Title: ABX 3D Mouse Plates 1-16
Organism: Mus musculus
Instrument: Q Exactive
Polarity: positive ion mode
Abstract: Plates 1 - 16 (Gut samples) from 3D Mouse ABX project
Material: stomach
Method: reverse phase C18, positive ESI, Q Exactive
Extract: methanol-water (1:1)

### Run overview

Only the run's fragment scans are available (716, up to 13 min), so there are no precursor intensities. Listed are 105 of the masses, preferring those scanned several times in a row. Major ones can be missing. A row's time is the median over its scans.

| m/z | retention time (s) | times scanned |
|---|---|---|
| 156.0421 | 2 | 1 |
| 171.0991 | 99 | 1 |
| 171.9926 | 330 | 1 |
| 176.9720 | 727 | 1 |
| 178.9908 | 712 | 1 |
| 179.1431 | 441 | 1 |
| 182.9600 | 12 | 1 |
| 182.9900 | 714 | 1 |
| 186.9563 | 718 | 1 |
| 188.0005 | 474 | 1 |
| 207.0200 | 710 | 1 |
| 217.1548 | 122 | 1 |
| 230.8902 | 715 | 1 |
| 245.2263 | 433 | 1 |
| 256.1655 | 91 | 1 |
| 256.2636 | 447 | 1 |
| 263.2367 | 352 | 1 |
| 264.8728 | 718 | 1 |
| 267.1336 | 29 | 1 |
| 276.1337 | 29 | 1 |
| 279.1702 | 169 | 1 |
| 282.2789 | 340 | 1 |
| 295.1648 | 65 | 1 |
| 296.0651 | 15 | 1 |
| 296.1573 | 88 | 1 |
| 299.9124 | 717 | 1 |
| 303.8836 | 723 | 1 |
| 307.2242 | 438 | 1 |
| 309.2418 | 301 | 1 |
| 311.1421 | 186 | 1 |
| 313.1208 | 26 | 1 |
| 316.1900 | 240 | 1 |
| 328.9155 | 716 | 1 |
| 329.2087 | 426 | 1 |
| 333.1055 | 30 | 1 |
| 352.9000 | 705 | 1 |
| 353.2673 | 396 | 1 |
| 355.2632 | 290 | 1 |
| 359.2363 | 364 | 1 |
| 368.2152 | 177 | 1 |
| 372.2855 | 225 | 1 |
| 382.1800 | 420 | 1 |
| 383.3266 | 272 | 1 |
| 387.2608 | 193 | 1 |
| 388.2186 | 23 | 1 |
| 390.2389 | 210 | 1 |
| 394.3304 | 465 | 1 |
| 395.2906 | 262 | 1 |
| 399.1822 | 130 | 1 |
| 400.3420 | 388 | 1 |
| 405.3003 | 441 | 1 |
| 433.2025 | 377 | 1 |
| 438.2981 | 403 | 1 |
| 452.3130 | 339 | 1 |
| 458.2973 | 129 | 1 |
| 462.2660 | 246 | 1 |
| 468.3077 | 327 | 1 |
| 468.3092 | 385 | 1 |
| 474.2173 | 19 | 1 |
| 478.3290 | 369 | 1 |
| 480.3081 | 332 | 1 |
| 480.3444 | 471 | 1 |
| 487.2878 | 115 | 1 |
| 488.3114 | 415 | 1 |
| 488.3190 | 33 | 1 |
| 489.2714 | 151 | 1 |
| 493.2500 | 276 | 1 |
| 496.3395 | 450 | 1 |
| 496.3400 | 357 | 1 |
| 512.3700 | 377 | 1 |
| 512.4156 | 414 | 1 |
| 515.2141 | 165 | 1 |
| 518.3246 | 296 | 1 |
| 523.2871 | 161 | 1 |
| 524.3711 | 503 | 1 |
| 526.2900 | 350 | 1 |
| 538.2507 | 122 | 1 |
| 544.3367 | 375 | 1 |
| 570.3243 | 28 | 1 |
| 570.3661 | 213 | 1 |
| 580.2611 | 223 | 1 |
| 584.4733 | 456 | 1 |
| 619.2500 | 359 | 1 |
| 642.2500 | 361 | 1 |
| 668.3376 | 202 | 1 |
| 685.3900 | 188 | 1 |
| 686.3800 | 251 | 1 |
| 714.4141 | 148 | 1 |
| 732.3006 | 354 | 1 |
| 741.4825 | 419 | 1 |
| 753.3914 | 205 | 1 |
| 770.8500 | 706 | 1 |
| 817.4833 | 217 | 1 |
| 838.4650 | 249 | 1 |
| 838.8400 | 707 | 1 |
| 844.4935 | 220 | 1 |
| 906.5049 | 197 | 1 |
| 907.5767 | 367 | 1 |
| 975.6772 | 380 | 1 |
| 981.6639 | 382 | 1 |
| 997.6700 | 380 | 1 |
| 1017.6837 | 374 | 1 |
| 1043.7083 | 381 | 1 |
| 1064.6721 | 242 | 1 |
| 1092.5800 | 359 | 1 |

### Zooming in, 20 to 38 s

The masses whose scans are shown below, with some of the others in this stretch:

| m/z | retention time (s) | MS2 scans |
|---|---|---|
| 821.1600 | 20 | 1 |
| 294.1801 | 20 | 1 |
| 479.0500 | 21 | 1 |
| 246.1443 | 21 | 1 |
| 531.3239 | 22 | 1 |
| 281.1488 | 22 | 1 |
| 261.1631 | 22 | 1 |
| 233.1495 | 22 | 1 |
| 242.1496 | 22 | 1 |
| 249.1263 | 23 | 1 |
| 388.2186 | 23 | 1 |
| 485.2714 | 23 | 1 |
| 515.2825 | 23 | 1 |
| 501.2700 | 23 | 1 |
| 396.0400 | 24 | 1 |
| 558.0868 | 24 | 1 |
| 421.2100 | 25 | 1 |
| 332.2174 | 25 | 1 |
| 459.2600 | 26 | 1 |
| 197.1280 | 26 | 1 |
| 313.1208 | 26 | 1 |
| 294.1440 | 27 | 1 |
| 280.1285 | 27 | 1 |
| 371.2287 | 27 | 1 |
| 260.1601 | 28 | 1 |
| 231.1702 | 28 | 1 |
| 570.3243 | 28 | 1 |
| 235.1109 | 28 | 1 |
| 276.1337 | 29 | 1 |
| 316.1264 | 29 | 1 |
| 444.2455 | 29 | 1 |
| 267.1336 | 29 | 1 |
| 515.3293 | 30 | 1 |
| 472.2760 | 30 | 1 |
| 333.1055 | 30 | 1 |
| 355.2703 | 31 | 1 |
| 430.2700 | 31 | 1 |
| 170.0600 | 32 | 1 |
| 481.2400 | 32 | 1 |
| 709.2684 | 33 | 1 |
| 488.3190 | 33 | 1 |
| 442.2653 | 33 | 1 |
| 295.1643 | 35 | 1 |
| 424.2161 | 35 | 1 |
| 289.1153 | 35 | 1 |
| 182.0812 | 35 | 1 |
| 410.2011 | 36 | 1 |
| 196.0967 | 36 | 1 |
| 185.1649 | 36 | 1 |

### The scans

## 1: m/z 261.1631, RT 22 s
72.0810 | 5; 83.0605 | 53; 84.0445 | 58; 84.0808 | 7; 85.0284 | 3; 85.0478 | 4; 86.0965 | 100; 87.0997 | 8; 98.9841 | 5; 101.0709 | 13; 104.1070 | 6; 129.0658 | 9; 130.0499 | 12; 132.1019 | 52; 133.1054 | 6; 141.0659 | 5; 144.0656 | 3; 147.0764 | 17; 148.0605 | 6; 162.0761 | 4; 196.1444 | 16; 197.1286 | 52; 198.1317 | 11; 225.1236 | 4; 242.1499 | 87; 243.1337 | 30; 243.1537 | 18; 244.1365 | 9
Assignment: Low-mass fragments fit 132.1019 C6H14NO2+, 129.0658 C5H9N2O2+, 104.1070 C5H14NO+, 101.0709 C4H9N2O+, 86.0965 C5H12N+, 84.0808 C5H10N+, 84.0445 C4H6NO+, 83.0605 C4H7N2+.

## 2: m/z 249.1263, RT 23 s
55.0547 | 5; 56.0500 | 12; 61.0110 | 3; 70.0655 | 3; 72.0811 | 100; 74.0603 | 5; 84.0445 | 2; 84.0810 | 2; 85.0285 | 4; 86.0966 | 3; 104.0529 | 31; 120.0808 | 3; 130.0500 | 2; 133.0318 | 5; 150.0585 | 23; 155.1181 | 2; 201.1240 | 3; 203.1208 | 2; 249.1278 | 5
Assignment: [M+H]+ of C10H20N2O3S; a weak lead is met-val, CSCCC(N)C(=O)NC(C(=O)O)C(C)C or something close to it. Likely class: Carboxylic acids and derivatives.
Assigned peaks:
  249.1278 precursor
  150.0585 C5H12NO2S+ (loss of C5H9NO)
  133.0318 C5H9O2S+
  104.0529 C4H10NS+
  85.0285 C4H5O2+
  74.0603 C3H8NO+
  72.0811 C4H10N+
  56.0500 C3H6N+
  55.0547 C4H7+
Structure candidates for C10H20N2O3S [M+H]+, most likely first:
  met-val, CSCCC(N)C(=O)NC(C(=O)O)C(C)C: 0.11
  CSCCC(NC(=O)C(N)C(C)C)C(=O)O: 0.05
  other: 0.84

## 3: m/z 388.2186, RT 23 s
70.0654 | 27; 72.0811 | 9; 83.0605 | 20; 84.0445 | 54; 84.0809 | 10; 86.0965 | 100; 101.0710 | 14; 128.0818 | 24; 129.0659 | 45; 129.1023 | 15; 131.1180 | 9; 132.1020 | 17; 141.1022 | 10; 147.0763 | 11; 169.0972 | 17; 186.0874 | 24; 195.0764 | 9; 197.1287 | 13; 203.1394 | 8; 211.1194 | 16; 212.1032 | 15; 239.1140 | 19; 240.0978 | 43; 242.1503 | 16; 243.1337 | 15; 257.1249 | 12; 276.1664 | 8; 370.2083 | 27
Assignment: [M+H]+ of C16H29N5O6; a weak lead is Gln-Gln-Leu, CC(C)CC(NC(=O)C(CCC(N)=O)NC(=O)C(N)CCC(N)=O)C(=O)O or something close to it. Likely class: Polypeptides.
Assigned peaks:
  370.2083 C16H28N5O5+ (loss of H2O)
  276.1664 C10H22N5O4+
  257.1249 C10H17N4O4+
  243.1337 C11H19N2O4+
  242.1503 C11H20N3O3+
  240.0978 C10H14N3O4+
  239.1140 C10H15N4O3+
  212.1032 C9H14N3O3+
  211.1194 C9H15N4O2+
  203.1394 C9H19N2O3+
  197.1287 C10H17N2O2+
  195.0764 C9H11N2O3+
  186.0874 C7H12N3O3+
  169.0972 C8H13N2O2+
  147.0763 C5H11N2O3+
  141.1022 C7H13N2O+
  132.1020 C6H14NO2+
  131.1180 C6H15N2O+
  129.1023 C6H13N2O+
  129.0659 C5H9N2O2+
  128.0818 C5H10N3O+
  101.0710 C4H9N2O+
  86.0965 C5H12N+
  84.0809 C5H10N+
  84.0445 C4H6NO+
  83.0605 C4H7N2+
  72.0811 C4H10N+
  70.0654 C4H8N+
Structure candidates for C16H29N5O6 [M+H]+, most likely first:
  Gln-Gln-Leu, CC(C)CC(NC(=O)C(CCC(N)=O)NC(=O)C(N)CCC(N)=O)C(=O)O: 0.43
  Gln-Gln-Ile, CCC(C)C(NC(=O)C(CCC(N)=O)NC(=O)C(N)CCC(N)=O)C(=O)O: 0.10
  other: 0.47

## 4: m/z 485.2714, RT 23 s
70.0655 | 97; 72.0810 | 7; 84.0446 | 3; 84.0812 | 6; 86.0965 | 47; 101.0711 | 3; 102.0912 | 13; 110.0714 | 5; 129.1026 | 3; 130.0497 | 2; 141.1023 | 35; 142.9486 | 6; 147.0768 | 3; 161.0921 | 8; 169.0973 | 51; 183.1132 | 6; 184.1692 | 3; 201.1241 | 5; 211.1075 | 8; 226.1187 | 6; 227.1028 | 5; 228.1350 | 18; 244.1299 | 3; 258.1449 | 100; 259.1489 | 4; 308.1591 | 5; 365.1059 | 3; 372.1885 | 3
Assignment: Likely formula C21H36N6O7 ([M+H]+, ion C21H37N6O7+). Likely class: Polypeptides.
Assigned peaks:
  258.1449 C11H20N3O4+
  228.1350 C10H18N3O3+
  227.1028 C10H15N2O4+
  226.1187 C10H16N3O3+
  211.1075 C10H15N2O3+
  201.1241 C9H17N2O3+
  183.1132 C9H15N2O2+
  169.0973 C8H13N2O2+
  161.0921 C6H13N2O3+
  141.1023 C7H13N2O+
  110.0714 C5H8N3+
  102.0912 C5H12NO+
  86.0965 C5H12N+
  84.0812 C5H10N+
  72.0810 C4H10N+
  70.0655 C4H8N+

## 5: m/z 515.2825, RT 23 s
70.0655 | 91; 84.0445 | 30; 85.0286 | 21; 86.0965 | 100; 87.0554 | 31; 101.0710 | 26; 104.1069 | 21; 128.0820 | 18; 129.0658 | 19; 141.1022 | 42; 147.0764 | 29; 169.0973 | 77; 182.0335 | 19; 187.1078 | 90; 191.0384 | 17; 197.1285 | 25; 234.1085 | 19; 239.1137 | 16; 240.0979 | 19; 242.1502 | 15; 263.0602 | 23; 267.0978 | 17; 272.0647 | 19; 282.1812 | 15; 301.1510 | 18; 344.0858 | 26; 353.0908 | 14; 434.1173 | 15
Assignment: Likely formula C22H38N6O8 ([M+H]+, ion C22H39N6O8+).
Assigned peaks:
  301.1510 C12H21N4O5+
  282.1812 C14H24N3O3+
  267.0978 C12H15N2O5+
  242.1502 C11H20N3O3+
  240.0979 C10H14N3O4+
  234.1085 C8H16N3O5+
  197.1285 C10H17N2O2+
  187.1078 C8H15N2O3+
  169.0973 C8H13N2O2+
  147.0764 C5H11N2O3+
  141.1022 C7H13N2O+
  129.0658 C5H9N2O2+
  128.0820 C5H10N3O+
  104.1069 C5H14NO+
  101.0710 C4H9N2O+
  87.0554 C3H7N2O+
  86.0965 C5H12N+
  85.0286 C4H5O2+
  84.0445 C4H6NO+
  70.0655 C4H8N+

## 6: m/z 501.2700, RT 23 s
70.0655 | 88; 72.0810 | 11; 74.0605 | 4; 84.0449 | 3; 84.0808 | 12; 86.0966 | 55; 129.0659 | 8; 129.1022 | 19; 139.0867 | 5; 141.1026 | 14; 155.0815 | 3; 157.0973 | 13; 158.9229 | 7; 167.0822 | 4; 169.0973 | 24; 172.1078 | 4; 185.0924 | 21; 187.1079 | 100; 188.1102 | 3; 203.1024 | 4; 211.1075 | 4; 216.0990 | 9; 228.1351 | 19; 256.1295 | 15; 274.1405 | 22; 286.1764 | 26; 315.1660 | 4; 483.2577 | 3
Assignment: Ion formula probably C26H37N4O6+. The call may need more than this one scan.
Assigned peaks:
  315.1660 C13H23N4O5+
  286.1764 C13H24N3O4+
  274.1405 C11H20N3O5+
  256.1295 C11H18N3O4+
  228.1351 C10H18N3O3+
  211.1075 C10H15N2O3+
  187.1079 C8H15N2O3+
  185.0924 C8H13N2O3+
  172.1078 C7H14N3O2+
  169.0973 C8H13N2O2+
  157.0973 C7H13N2O2+
  141.1026 C7H13N2O+
  139.0867 C7H11N2O+
  129.1022 C6H13N2O+
  129.0659 C5H9N2O2+
  86.0966 C5H12N+
  84.0808 C5H10N+
  74.0605 C3H8NO+
  72.0810 C4H10N+
  70.0655 C4H8N+
Structure candidates for C26H36N4O6 [M+H]+, most likely first:
  CCC(C)C(NC(=O)C1CCCN1C(=O)C(Cc1ccccc1)NC(=O)C1CCCN1C=O)C(=O)O (in silico): 0.09
  CC(C)CC(NC(=O)C1CCCN1C(=O)C(Cc1ccccc1)NC(=O)C1CCCN1C=O)C(=O)O (in silico): 0.04
  other: 0.87

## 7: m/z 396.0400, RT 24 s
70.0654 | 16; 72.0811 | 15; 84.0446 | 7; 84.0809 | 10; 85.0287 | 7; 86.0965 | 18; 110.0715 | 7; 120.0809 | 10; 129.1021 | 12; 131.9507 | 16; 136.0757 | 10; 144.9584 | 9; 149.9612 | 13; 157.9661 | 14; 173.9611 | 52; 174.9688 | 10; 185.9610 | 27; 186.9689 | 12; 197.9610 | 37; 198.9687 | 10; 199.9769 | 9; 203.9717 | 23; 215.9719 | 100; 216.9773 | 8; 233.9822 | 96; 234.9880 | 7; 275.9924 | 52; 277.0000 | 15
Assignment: Likely inorganic or metal-containing ion.

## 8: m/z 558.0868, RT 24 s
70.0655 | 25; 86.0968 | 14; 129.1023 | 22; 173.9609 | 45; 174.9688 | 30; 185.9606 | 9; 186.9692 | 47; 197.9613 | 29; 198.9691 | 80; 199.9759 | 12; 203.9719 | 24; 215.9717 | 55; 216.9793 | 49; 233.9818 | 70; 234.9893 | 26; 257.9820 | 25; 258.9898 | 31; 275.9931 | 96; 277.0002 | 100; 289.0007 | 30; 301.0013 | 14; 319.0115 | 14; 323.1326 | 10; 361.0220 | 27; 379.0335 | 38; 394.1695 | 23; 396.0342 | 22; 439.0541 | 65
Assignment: Losses from the precursor: C6H10O5 to 396.0342, C12H20O10 to 233.9818. Low-mass fragments fit 129.1023 C6H13N2O+, 86.0968 C5H12N+, 70.0655 C4H8N+.

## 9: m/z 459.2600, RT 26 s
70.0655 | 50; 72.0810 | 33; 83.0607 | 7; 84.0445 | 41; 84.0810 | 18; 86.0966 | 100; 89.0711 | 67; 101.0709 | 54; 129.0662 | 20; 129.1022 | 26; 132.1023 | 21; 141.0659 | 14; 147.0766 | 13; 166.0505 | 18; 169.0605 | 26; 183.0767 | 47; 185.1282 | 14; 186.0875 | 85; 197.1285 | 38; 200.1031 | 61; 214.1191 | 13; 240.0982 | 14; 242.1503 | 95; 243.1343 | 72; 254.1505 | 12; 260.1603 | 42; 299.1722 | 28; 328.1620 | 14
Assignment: Ion formula probably C24H35N4O5+. The call may need more than this one scan.
Assigned peaks:
  299.1722 C13H23N4O4+
  260.1603 C11H22N3O4+
  254.1505 C12H20N3O3+
  243.1343 C11H19N2O4+
  242.1503 C11H20N3O3+
  240.0982 C10H14N3O4+
  214.1191 C9H16N3O3+
  200.1031 C8H14N3O3+
  197.1285 C10H17N2O2+
  186.0875 C7H12N3O3+
  185.1282 C9H17N2O2+
  183.0767 C8H11N2O3+
  169.0605 C7H9N2O3+
  166.0505 C8H8NO3+
  147.0766 C5H11N2O3+
  141.0659 C6H9N2O2+
  132.1023 C6H14NO2+
  129.1022 C6H13N2O+
  129.0662 C5H9N2O2+
  101.0709 C4H9N2O+
  89.0711 C3H9N2O+
  86.0966 C5H12N+
  84.0810 C5H10N+
  84.0445 C4H6NO+
  83.0607 C4H7N2+
  72.0810 C4H10N+
  70.0655 C4H8N+
Structure candidates for C24H34N4O5 [M+H]+, most likely first:
  CC(C)C(N)C(=O)N1CCCC1C(=O)N1CCCC1C(=O)NC(Cc1ccccc1)C(=O)O (in silico): 0.14
  other: 0.86

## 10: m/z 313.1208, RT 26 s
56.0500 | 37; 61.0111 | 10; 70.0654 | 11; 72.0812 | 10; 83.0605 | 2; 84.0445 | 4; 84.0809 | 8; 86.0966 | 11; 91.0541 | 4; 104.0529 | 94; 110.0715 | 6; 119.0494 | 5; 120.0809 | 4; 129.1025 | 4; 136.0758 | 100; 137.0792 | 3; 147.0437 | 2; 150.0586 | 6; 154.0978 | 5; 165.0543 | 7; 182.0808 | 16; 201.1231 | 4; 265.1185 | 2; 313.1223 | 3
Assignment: [M+H]+ of C14H20N2O4S; probably Methionyl-tyrosine, CSCCC(N)C(=O)NC(Cc1ccc(O)cc1)C(=O)O or a near isomer. Likely class: Carboxylic acids and derivatives.
Assigned peaks:
  313.1223 precursor
  182.0808 C9H12NO3+
  165.0543 C9H9O3+
  150.0586 C5H12NO2S+
  136.0758 C8H10NO+
  129.1025 C6H13N2O+
  120.0809 C8H10N+
  119.0494 C8H7O+
  104.0529 C4H10NS+
  86.0966 C5H12N+
  84.0809 C5H10N+
  72.0812 C4H10N+
  70.0654 C4H8N+
  61.0111 C2H5S+
  56.0500 C3H6N+

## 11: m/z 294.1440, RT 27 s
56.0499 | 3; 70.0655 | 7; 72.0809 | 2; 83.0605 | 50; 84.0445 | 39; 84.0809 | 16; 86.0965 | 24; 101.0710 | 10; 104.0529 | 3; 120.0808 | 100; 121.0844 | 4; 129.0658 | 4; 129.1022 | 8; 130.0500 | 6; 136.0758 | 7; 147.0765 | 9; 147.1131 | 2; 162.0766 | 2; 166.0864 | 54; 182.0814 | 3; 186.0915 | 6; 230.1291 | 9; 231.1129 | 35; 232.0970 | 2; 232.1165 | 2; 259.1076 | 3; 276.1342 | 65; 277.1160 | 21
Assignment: [M+H]+ of C14H19N3O4; a weak lead is Gln-Phe, NC(=O)CCC(N)C(=O)NC(Cc1ccccc1)C(=O)O or something close to it. Likely class: Carboxylic acids and derivatives.
Assigned peaks:
  276.1342 C14H18N3O3+ (loss of H2O)
  231.1129 C13H15N2O2+ (loss of CH5NO2)
  230.1291 C13H16N3O+ (loss of CH2O2 + H2O)
  186.0915 C12H12NO+
  166.0864 C9H12NO2+
  147.0765 C5H11N2O3+
  136.0758 C8H10NO+
  130.0500 C5H8NO3+
  129.1022 C6H13N2O+
  120.0808 C8H10N+
  101.0710 C4H9N2O+
  86.0965 C5H12N+
  84.0809 C5H10N+
  84.0445 C4H6NO+
  83.0605 C4H7N2+
  70.0655 C4H8N+

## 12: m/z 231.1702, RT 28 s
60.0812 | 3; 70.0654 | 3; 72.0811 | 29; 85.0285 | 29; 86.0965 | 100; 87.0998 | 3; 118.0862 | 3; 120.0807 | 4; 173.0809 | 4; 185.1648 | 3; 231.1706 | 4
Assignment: [M+H]+ of C11H22N2O3; a weak lead is H-Ile-Val-OH, CCC(C)C(N)C(=O)NC(C(=O)O)C(C)C or something close to it. Likely class: Carboxylic acids and derivatives.
Assigned peaks:
  231.1706 precursor
  86.0965 C5H12N+
  85.0285 C4H5O2+
  72.0811 C4H10N+

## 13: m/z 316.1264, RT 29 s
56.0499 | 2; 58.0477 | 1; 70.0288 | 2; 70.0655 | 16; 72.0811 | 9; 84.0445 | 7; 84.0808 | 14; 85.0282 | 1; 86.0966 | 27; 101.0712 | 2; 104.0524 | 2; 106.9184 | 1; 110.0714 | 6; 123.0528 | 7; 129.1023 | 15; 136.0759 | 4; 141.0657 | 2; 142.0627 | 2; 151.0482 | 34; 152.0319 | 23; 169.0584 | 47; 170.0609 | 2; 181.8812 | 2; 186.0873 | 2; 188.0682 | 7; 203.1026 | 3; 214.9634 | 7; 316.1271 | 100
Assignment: Elutes with scan 11, and together they fit one molecule, C14H19N3O4, as [M+H]+ there and [M+Na]+ here. Going by this scan only: [M+Na]+ of C14H19N3O4; probably Phe-Gln, NC(=O)CCC(NC(=O)C(N)Cc1ccccc1)C(=O)O or a near isomer. Likely class: Carboxylic acids and derivatives.
Assigned peaks:
  316.1271 precursor
  203.1026 C8H15N2O4+
  188.0682 C9H11NNaO2+
  186.0873 C7H12N3O3+
  169.0584 C5H10N2NaO3+
  152.0319 C5H7NNaO3+
  151.0482 C5H8N2NaO2+
  142.0627 C8H9NNa+
  136.0759 C8H10NO+
  129.1023 C6H13N2O+
  123.0528 C4H8N2NaO+
  110.0714 C5H8N3+
  86.0966 C5H12N+
  84.0808 C5H10N+
  84.0445 C4H6NO+
  72.0811 C4H10N+
  70.0655 C4H8N+
  70.0288 C3H4NO+
  56.0499 C3H6N+

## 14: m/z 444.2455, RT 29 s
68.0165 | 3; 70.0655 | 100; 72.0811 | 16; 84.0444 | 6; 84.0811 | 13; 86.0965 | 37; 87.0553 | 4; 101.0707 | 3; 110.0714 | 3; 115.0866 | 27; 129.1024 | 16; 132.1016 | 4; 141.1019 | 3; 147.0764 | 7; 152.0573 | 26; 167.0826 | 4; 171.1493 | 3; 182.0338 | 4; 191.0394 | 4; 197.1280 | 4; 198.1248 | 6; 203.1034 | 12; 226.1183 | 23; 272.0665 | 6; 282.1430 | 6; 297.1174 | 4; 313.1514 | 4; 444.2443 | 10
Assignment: Likely formula C19H33N5O7 ([M+H]+, ion C19H34N5O7+).
Assigned peaks:
  444.2443 precursor
  226.1183 C10H16N3O3+
  203.1034 C8H15N2O4+
  198.1248 C9H16N3O2+
  152.0573 C5H6N5O+
  147.0764 C5H11N2O3+
  132.1016 C6H14NO2+
  129.1024 C6H13N2O+
  115.0866 C5H11N2O+
  86.0965 C5H12N+
  84.0811 C5H10N+
  84.0444 C4H6NO+
  72.0811 C4H10N+
  70.0655 C4H8N+

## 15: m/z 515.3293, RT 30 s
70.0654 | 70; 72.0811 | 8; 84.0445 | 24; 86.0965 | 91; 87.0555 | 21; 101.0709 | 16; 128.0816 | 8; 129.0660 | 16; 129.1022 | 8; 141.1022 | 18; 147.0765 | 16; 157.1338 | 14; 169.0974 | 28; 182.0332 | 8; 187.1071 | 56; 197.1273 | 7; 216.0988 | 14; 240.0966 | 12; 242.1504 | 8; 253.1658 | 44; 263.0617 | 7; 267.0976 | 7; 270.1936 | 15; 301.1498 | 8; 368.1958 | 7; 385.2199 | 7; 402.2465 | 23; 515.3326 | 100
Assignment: Low-mass fragments fit 169.0974 C8H13N2O2+, 157.1338 C8H17N2O+, 147.0765 C5H11N2O3+, 141.1022 C7H13N2O+, 129.1022 C6H13N2O+, 129.0660 C5H9N2O2+, 128.0816 C5H10N3O+, 101.0709 C4H9N2O+, 87.0555 C3H7N2O+, 86.0965 C5H12N+, 84.0445 C4H6NO+, 72.0811 C4H10N+, 70.0654 C4H8N+.

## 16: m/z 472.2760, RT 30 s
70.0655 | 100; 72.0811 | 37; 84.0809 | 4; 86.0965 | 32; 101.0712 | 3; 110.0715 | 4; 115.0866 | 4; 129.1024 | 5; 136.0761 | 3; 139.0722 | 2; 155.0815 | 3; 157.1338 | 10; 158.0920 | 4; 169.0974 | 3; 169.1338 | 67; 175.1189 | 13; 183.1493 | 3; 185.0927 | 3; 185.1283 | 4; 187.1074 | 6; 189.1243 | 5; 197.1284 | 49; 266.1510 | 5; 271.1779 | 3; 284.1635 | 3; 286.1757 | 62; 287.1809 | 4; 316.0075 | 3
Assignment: Likely formula C21H37N5O7 ([M+H]+, ion C21H38N5O7+). Likely class: Polypeptides.
Assigned peaks:
  286.1757 C13H24N3O4+
  266.1510 C13H20N3O3+
  197.1284 C10H17N2O2+
  189.1243 C8H17N2O3+
  187.1074 C8H15N2O3+
  185.1283 C9H17N2O2+
  175.1189 C6H15N4O2+
  169.1338 C9H17N2O+
  157.1338 C8H17N2O+
  129.1024 C6H13N2O+
  110.0715 C5H8N3+
  86.0965 C5H12N+
  84.0809 C5H10N+
  72.0811 C4H10N+
  70.0655 C4H8N+

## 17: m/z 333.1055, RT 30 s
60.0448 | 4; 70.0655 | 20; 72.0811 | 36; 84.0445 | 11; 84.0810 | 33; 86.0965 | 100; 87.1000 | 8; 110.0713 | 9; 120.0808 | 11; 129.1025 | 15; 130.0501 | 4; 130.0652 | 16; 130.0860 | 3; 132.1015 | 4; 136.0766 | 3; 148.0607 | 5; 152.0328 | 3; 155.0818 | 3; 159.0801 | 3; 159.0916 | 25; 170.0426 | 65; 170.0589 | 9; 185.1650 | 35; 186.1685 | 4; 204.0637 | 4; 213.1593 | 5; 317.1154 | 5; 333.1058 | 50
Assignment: Likely formula C14H18N2O6 ([M+Na]+, ion C14H18N2NaO6+). Likely class: Carboxylic acids and derivatives.
Assigned peaks:
  333.1058 precursor
  204.0637 C9H11NNaO3+
  170.0426 C5H9NNaO4+
  159.0916 C10H11N2+
  148.0607 C5H10NO4+
  130.0652 C9H8N+
  129.1025 C6H13N2O+
  120.0808 C8H10N+
  86.0965 C5H12N+
  84.0810 C5H10N+
  84.0445 C4H6NO+
  72.0811 C4H10N+
  70.0655 C4H8N+
  60.0448 C2H6NO+

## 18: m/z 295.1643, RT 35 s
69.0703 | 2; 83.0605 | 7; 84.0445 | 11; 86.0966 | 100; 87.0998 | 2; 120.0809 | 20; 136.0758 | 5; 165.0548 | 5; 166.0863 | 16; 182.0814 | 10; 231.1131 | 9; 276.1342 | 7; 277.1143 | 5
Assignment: [M+H]+ of C15H22N2O4; a weak lead is H-Leu-Tyr-OH, CC(C)CC(N)C(=O)NC(Cc1ccc(O)cc1)C(=O)O or something close to it. Likely class: Carboxylic acids and derivatives.
Assigned peaks:
  231.1131 C13H15N2O2+
  182.0814 C9H12NO3+
  166.0863 C9H12NO2+
  165.0548 C9H9O3+
  136.0758 C8H10NO+
  120.0809 C8H10N+
  86.0966 C5H12N+
  84.0445 C4H6NO+
  83.0605 C4H7N2+

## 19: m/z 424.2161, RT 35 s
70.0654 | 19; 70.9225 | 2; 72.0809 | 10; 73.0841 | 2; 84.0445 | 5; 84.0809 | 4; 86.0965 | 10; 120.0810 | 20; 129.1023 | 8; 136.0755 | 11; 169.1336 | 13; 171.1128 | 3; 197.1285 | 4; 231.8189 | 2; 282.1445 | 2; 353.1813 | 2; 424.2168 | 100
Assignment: Likely formula C17H31N5O6 ([M+Na]+, ion C17H31N5NaO6+). Likely class: Polypeptides. A better scan would help confirm this.
Assigned peaks:
  424.2168 precursor
  282.1445 C13H20N3O4+
  197.1285 C10H17N2O2+
  171.1128 C8H15N2O2+
  169.1336 C9H17N2O+
  136.0755 C8H10NO+
  129.1023 C6H13N2O+
  120.0810 C8H10N+
  86.0965 C5H12N+
  84.0809 C5H10N+
  84.0445 C4H6NO+
  72.0809 C4H10N+
  70.0654 C4H8N+
Structure candidates for C17H31N5O6 [M+Na]+, most likely first:
  CCC(C)C(NC(=O)C(C)NC(=O)C(N)CCC(N)=O)C(=O)NC(C)C(=O)O (in silico): 0.12
  CC(C)CC(NC(=O)C(C)NC(=O)C(N)CCC(N)=O)C(=O)NC(C)C(=O)O (in silico): 0.04
  other: 0.84

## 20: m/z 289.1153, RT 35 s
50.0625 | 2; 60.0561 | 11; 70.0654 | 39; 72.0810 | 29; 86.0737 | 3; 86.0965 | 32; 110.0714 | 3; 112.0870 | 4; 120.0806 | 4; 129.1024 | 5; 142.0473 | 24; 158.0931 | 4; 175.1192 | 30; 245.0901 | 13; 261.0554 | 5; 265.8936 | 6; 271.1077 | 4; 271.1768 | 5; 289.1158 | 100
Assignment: [M+Na]+ of C13H18N2O4; probably H-Thr-Phe-OH, CC(O)C(N)C(=O)NC(Cc1ccccc1)C(=O)O or a near isomer. Likely class: Carboxylic acids and derivatives. This ion alone may not settle the call.
Assigned peaks:
  289.1158 precursor
  245.0901 C11H14N2NaO3+ (loss of C2H4O)
  142.0473 C4H9NNaO3+
  129.1024 C6H13N2O+
  120.0806 C8H10N+
  86.0965 C5H12N+
  72.0810 C4H10N+
  70.0654 C4H8N+

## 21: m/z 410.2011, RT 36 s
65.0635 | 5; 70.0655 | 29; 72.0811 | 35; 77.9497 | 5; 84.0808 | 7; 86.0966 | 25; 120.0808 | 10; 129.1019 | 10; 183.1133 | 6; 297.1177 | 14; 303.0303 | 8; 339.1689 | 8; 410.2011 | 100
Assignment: Likely formula C16H29N5O6 ([M+Na]+, ion C16H29N5NaO6+). A better scan would help confirm this.
Assigned peaks:
  410.2011 precursor
  297.1177 C10H18N4NaO5+
  183.1133 C9H15N2O2+
  129.1019 C6H13N2O+
  120.0808 C8H10N+
  86.0966 C5H12N+
  84.0808 C5H10N+
  72.0811 C4H10N+
  70.0655 C4H8N+

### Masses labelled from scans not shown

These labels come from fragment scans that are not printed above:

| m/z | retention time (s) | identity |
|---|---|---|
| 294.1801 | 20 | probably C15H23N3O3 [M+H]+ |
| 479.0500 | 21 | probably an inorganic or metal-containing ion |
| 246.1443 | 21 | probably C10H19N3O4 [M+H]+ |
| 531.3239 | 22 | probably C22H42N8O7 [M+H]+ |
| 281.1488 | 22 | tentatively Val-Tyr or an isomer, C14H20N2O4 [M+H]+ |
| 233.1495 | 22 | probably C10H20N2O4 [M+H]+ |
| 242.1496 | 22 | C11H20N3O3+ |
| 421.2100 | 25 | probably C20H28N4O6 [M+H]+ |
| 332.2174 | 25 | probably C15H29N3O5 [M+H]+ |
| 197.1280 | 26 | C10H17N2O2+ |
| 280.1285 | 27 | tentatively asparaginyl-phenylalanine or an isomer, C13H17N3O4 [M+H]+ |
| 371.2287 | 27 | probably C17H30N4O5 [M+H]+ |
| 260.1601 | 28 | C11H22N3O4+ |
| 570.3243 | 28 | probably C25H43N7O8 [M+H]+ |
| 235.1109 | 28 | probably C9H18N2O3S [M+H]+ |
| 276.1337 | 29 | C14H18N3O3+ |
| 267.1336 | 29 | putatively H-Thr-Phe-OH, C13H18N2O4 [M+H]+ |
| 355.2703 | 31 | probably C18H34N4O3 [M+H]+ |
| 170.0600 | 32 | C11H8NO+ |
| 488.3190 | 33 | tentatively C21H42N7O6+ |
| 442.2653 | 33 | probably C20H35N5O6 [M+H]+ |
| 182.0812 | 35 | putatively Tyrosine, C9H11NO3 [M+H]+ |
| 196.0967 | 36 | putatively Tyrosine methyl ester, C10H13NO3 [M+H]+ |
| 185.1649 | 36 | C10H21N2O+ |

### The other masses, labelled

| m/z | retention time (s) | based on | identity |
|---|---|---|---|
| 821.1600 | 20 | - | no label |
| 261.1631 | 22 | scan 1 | no label |
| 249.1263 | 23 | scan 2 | tentatively met-val or an isomer, C10H20N2O3S [M+H]+ |
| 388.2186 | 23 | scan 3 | tentatively Gln-Gln-Leu or an isomer, C16H29N5O6 [M+H]+ |
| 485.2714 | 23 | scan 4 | probably C21H36N6O7 [M+H]+ |
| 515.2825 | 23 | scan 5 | probably C22H38N6O8 [M+H]+ |
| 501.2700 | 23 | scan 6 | tentatively C26H37N4O6+ |
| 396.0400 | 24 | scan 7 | probably an inorganic or metal-containing ion |
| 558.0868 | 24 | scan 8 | no label |
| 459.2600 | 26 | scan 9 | tentatively C24H35N4O5+ |
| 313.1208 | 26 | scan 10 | likely Methionyl-tyrosine or an isomer, C14H20N2O4S [M+H]+ |
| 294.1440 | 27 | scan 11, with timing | tentatively Gln-Phe or an isomer, C14H19N3O4 [M+H]+, though it may just be [M+H]+ of the molecule that gives 316.1264 (likely Phe-Gln or an isomer) |
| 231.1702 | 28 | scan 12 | tentatively H-Ile-Val-OH or an isomer, C11H22N2O3 [M+H]+ |
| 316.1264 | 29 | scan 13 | likely Phe-Gln or an isomer, C14H19N3O4 [M+Na]+ |
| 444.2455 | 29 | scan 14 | probably C19H33N5O7 [M+H]+ |
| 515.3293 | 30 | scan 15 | no label |
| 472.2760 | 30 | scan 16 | probably C21H37N5O7 [M+H]+ |
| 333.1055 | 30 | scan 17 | probably C14H18N2O6 [M+Na]+ |
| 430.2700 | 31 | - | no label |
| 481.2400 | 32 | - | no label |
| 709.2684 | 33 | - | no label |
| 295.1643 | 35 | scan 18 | tentatively H-Leu-Tyr-OH or an isomer, C15H22N2O4 [M+H]+ |
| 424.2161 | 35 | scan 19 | probably C17H31N5O6 [M+Na]+ |
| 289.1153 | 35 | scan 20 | likely H-Thr-Phe-OH or an isomer, C13H18N2O4 [M+Na]+ |
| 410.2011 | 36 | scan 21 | probably C16H29N5O6 [M+Na]+ |